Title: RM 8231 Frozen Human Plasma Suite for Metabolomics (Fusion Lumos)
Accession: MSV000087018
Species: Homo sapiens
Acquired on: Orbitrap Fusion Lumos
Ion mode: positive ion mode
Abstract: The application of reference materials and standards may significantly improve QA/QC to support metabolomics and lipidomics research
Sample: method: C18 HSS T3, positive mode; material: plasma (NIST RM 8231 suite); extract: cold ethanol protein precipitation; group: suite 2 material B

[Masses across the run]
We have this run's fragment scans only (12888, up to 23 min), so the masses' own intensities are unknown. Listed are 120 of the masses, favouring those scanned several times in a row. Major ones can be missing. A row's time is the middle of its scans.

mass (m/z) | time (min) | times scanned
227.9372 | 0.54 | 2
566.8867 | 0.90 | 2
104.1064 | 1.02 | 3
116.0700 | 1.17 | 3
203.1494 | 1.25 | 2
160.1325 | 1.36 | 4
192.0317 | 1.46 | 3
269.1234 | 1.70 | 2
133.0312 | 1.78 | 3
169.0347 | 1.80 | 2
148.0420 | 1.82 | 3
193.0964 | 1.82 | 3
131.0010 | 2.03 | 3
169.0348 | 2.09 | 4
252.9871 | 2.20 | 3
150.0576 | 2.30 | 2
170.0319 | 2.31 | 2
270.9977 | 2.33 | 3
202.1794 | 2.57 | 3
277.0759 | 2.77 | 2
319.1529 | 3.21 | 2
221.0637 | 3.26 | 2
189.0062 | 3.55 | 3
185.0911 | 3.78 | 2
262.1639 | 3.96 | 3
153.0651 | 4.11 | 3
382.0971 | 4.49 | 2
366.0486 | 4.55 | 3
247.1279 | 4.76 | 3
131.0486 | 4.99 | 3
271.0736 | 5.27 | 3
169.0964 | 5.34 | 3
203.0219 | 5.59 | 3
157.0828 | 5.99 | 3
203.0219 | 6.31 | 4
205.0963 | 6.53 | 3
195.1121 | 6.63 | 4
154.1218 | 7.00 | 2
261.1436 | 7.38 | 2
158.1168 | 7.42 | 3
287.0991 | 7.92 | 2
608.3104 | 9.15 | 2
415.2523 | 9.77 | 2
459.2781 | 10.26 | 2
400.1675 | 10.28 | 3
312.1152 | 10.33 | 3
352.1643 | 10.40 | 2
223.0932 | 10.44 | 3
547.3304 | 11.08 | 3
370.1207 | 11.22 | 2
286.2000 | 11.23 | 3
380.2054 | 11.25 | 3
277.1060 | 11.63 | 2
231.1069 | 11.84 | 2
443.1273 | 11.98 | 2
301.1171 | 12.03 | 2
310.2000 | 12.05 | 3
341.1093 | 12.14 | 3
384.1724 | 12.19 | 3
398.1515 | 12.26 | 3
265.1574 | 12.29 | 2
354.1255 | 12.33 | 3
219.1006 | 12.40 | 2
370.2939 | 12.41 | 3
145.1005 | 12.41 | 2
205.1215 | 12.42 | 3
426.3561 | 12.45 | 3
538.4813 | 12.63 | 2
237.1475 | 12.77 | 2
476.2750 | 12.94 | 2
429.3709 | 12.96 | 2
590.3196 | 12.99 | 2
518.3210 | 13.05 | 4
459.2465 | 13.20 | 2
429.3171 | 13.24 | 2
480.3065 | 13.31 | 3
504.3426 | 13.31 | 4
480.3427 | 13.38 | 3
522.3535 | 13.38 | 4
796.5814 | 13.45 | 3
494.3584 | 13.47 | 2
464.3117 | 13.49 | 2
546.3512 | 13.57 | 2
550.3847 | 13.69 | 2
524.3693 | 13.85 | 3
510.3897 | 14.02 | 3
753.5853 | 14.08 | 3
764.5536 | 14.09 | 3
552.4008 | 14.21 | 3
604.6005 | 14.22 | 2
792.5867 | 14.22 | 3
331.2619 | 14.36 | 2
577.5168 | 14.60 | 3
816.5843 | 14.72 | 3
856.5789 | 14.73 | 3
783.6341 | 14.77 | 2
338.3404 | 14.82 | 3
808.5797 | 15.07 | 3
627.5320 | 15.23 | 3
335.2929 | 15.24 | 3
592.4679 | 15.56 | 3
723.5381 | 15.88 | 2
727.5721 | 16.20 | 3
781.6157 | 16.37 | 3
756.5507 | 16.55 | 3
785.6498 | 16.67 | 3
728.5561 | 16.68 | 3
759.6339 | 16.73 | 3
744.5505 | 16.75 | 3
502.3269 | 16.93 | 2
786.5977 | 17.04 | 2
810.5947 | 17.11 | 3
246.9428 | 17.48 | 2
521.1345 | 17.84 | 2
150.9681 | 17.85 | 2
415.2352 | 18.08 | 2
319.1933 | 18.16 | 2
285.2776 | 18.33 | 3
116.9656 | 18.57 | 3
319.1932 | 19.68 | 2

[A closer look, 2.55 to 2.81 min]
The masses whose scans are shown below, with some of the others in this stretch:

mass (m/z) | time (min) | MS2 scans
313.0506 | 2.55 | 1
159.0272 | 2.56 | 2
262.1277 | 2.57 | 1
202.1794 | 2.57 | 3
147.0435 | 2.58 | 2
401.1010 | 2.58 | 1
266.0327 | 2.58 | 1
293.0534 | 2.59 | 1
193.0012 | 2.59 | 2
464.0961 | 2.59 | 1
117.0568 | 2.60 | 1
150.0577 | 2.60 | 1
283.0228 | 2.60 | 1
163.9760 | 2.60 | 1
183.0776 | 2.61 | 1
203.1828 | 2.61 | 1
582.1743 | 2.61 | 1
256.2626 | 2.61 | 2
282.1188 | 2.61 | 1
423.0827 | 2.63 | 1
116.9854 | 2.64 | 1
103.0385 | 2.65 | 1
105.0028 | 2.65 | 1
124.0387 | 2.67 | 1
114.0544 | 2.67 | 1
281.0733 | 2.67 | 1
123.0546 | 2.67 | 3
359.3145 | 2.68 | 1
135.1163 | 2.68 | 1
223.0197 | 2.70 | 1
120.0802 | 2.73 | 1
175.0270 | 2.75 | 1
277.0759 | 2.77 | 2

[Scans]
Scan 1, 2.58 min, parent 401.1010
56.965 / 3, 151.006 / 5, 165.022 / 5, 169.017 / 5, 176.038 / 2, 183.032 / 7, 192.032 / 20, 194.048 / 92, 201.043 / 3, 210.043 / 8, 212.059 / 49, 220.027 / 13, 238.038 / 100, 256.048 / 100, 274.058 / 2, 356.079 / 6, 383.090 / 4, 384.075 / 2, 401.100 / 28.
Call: Likely iron adduct ion: FeC18H23N3O4+. Confidence 0.77.

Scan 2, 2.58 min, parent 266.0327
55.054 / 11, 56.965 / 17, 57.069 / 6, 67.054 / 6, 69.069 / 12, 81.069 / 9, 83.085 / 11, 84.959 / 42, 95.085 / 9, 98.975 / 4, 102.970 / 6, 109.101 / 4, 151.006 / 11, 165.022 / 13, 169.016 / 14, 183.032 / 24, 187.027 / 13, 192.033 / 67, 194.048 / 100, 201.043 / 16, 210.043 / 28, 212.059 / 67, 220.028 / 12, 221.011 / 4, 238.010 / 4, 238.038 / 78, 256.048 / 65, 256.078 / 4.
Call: Likely calcium adduct ion: CaC10H12NO5+. Confidence 0.68.

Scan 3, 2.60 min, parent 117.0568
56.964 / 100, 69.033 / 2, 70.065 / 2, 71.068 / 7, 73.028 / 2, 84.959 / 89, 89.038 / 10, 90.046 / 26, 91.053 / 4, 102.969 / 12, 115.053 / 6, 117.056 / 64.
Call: Losses from the precursor: HCN to 90.046. Low-mass fragments fit 89.038 C7H5+. Formula: undetermined. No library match.

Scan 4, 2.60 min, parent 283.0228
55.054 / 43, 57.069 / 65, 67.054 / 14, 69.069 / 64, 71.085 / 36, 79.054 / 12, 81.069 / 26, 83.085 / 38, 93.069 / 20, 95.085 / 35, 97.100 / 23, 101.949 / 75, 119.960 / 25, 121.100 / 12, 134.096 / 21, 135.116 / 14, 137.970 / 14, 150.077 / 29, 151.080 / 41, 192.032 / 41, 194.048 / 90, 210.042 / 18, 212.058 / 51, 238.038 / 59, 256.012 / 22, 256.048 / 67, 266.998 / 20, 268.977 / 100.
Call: Likely metal adduct ion. Confidence 0.59.

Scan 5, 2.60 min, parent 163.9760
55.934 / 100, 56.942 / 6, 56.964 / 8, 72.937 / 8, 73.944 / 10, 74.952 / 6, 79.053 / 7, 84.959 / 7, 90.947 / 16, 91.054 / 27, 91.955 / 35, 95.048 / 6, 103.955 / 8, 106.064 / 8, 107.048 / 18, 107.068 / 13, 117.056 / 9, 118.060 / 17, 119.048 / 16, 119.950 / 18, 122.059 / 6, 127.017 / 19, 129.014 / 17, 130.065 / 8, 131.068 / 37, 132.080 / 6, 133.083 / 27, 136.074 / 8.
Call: Likely iron adduct ion: FeC3H8O4+. Confidence 0.94.

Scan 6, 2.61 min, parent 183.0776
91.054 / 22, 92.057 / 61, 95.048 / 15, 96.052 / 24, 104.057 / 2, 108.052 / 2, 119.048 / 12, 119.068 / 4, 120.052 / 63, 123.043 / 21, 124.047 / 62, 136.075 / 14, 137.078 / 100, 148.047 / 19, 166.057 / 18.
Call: Low-mass fragments fit 136.075 C8H10NO+, 123.043 C7H7O2+, 95.048 C6H7O+, 91.054 C7H7+. Formula: undetermined. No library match.

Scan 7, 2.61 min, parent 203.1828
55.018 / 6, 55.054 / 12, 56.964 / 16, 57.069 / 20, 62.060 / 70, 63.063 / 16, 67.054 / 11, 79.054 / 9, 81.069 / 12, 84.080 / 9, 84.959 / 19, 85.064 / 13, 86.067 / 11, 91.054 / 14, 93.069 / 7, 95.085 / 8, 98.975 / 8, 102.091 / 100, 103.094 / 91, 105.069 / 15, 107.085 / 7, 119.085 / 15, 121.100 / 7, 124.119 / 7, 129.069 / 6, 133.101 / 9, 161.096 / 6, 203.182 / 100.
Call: [M+H]+ of C11H23NO2; best candidate, uncertain: 4-Hydroxy-1-(2-hydroxyethyl)-2,2,6,6-tetramethylpiperidine, CC1(C)CC(O)CC(C)(C)N1CCO. What was isolated is the M+1 isotope of that ion. Confidence 0.68.

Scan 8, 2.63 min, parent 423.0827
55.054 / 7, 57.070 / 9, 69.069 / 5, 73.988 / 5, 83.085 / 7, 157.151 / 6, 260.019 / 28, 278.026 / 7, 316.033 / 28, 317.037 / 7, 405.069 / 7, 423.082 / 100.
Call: Low-mass fragments fit 83.085 C6H11+, 69.069 C5H9+, 57.070 C4H9+, 55.054 C4H7+. Formula: undetermined. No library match.

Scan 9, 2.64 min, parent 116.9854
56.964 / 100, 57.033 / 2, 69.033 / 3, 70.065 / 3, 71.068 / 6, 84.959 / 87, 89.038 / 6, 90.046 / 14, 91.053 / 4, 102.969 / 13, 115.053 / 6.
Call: Likely inorganic or metal-containing ion. Confidence 0.80.

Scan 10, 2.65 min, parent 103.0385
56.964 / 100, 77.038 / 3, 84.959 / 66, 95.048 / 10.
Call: Ion formula probably C4H7O3+. This ion alone may not settle the call. Some main peaks are unassigned, so the spectrum may be mixed.

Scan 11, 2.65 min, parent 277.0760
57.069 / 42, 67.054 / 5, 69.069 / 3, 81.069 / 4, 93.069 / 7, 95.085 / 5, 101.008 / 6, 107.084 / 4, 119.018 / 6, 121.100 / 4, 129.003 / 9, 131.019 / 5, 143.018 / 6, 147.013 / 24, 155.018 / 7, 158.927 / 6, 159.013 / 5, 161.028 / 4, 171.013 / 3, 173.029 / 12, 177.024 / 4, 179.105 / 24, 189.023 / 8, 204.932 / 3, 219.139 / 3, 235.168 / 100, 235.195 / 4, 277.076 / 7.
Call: Low-mass fragments fit 57.069 C4H9+. Formula: undetermined. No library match.

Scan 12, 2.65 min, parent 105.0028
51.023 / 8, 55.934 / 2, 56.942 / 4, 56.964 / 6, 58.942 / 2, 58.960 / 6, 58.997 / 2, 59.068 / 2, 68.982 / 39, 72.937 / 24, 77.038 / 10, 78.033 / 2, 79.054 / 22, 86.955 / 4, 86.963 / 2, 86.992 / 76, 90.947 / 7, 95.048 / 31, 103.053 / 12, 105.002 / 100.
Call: Losses from the precursor: H2O to 86.992, 2 H2O to 68.982. Formula: undetermined. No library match.

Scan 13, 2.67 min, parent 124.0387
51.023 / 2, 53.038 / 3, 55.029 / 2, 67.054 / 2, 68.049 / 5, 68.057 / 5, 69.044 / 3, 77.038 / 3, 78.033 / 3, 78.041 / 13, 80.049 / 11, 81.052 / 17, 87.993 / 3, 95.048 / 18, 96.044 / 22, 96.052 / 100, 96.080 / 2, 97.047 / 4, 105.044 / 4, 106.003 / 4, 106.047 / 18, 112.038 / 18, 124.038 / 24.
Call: Ion formula probably C6H6NO2+. This scan alone may not settle the call. Some main peaks are unassigned, so the spectrum may be mixed.

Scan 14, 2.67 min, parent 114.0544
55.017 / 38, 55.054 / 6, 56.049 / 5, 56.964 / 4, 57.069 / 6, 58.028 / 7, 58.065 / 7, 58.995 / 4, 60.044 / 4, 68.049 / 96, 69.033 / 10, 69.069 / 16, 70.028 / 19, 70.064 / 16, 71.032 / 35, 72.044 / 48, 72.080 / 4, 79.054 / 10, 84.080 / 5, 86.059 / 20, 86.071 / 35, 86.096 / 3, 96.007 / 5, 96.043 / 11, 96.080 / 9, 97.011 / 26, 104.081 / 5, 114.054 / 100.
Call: Ion C5H8NO2+, likely [M+H]+ of C5H7NO2; structure open. Confidence 0.86.
Peaks:
- 55.017 C3H3O+ loss of C2H5NO
- 55.054 C4H7+ loss of CHNO2
- 56.049 C3H6N+ loss of C2H2O2
- 58.028 C2H4NO+ loss of C3H4O
- 58.065 C3H8N+ loss of C2O2
- 68.049 C4H6N+ loss of CH2O2
- 69.033 C4H5O+ loss of CH3NO
- 70.028 C3H4NO+ loss of C2H4O
- 70.064 C4H8N+ loss of CO2
- 72.044 C3H6NO+ loss of C2H2O
- 86.059 C4H8NO+ loss of CO
- 96.043 C5H6NO+ loss of H2O
- 114.054 C5H8NO2+ (precursor)

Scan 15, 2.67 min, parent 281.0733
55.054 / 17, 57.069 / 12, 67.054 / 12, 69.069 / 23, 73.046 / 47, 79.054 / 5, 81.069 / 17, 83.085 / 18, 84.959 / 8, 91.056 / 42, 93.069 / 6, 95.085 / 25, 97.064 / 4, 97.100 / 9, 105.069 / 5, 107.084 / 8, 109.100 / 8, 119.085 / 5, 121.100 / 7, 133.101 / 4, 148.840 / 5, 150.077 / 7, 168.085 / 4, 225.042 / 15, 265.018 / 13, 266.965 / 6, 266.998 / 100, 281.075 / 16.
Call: Likely siloxane background ion. Confidence 0.95.

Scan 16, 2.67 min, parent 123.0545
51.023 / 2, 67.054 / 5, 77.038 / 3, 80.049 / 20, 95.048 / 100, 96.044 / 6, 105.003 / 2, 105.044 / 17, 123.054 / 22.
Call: Ion formula C6H7N2O+; adduct and structure open.

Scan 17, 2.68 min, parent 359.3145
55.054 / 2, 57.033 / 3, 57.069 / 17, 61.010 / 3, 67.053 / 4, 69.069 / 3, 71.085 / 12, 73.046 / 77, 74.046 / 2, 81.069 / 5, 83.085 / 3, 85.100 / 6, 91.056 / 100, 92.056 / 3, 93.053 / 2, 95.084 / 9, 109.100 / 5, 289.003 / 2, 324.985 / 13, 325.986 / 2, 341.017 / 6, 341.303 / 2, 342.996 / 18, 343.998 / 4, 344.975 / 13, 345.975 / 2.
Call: Ion formula C21H43O4+; adduct and structure open. Some main peaks are unassigned, so the spectrum may be mixed.

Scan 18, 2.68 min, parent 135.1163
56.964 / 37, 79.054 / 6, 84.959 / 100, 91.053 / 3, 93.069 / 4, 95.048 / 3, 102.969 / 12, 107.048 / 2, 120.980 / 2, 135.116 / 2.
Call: Ion formula probably C10H15+. This ion alone may not settle the call. Some main peaks are unassigned, so the spectrum may be mixed.

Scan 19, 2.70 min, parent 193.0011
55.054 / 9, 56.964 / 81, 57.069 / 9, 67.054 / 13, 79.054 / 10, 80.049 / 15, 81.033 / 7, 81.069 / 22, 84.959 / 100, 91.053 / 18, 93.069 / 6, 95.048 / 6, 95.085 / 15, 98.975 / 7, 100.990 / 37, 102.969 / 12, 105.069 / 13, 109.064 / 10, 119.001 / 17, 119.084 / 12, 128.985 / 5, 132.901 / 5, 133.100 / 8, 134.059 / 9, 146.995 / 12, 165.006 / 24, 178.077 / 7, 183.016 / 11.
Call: Likely calcium adduct ion: CaC4H9O6+. Confidence 0.77.

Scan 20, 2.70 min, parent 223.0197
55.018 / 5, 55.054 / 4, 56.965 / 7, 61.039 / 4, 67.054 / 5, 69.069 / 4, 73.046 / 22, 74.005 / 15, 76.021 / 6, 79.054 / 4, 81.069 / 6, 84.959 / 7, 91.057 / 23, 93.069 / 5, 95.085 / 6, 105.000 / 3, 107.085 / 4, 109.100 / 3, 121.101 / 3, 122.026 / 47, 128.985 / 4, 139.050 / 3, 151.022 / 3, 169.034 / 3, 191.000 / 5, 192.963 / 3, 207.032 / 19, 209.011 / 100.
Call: Ion formula probably C6H11N2O3S2+. The call may need more than this one scan. Some main peaks are unassigned, so the spectrum may be mixed.

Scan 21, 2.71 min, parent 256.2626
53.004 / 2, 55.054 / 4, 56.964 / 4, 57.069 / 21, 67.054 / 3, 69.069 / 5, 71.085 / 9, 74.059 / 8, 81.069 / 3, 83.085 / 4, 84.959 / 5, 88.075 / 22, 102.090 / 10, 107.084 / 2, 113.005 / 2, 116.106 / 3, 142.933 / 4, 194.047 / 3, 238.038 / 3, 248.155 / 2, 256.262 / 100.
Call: [M+H]+ of C16H33NO; probably Palmitamide, CCCCCCCCCCCCCCCC(N)=O or a near isomer. Confidence 0.84.
Peaks:
- 55.054 C4H7+
- 57.069 C4H9+
- 67.054 C5H7+
- 69.069 C5H9+
- 71.085 C5H11+
- 74.059 C3H8NO+
- 81.069 C6H9+
- 83.085 C6H11+
- 88.075 C4H10NO+
- 102.090 C5H12NO+
- 107.084 C8H11+
- 116.106 C6H14NO+
- 256.262 C16H34NO+ (precursor)

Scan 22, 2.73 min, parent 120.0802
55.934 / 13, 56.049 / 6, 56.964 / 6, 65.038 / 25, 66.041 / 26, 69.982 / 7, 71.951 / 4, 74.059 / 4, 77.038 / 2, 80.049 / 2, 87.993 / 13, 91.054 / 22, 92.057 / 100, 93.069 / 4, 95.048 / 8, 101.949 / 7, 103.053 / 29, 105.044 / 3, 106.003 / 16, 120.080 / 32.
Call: Ion formula C8H10N+; adduct and structure open. This scan alone may not settle the call. Some main peaks are unassigned, so the spectrum may be mixed.

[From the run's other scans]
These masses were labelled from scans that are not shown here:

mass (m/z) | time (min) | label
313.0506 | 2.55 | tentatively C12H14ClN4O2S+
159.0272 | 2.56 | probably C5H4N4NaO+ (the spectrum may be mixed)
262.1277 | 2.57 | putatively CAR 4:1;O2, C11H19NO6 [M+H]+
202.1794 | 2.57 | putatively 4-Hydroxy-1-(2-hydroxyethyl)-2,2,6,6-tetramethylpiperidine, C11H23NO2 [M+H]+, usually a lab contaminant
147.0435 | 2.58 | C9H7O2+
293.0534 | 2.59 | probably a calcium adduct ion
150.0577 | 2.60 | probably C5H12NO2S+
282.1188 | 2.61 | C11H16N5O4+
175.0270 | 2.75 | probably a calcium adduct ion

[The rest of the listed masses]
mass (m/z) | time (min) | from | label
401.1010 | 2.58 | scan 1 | probably an iron adduct ion
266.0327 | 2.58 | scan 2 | probably a calcium adduct ion
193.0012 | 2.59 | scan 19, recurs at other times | probably a calcium adduct ion (perhaps background, or a peak's tail)
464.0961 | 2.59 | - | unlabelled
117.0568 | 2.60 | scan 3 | unlabelled
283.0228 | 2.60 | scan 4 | probably a metal adduct ion
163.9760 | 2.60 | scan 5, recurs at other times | probably an iron adduct ion (perhaps background, or a peak's tail)
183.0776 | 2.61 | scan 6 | unlabelled
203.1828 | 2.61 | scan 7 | perhaps an isotope peak of C11H24NO2+
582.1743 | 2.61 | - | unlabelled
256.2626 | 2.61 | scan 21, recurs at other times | likely Palmitamide or an isomer, C16H33NO [M+H]+, usually a lab contaminant (perhaps background, or a peak's tail)
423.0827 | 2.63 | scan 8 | unlabelled
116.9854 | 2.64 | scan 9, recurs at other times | probably an inorganic or metal-containing ion (perhaps background, or a peak's tail)
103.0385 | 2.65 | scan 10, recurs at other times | tentatively C4H7O3+ (the spectrum may be mixed) (perhaps background, or a peak's tail)
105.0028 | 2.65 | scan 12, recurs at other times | unlabelled (perhaps background, or a peak's tail)
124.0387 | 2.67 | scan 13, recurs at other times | tentatively C6H6NO2+ (the spectrum may be mixed) (perhaps background, or a peak's tail)
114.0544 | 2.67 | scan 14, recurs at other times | probably C5H7NO2 [M+H]+ (perhaps background, or a peak's tail)
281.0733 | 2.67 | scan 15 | probably a siloxane background ion
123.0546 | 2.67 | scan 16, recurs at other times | probably C6H7N2O+ (perhaps background, or a peak's tail)
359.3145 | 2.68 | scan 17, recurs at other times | probably C21H43O4+ (the spectrum may be mixed) (perhaps background, or a peak's tail)
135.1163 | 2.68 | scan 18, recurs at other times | tentatively C10H15+ (the spectrum may be mixed) (perhaps background, or a peak's tail)
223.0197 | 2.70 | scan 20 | tentatively C6H11N2O3S2+ (the spectrum may be mixed)
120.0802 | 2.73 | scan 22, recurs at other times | probably C8H10N+ (the spectrum may be mixed) (perhaps background, or a peak's tail)
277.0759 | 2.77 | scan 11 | unlabelled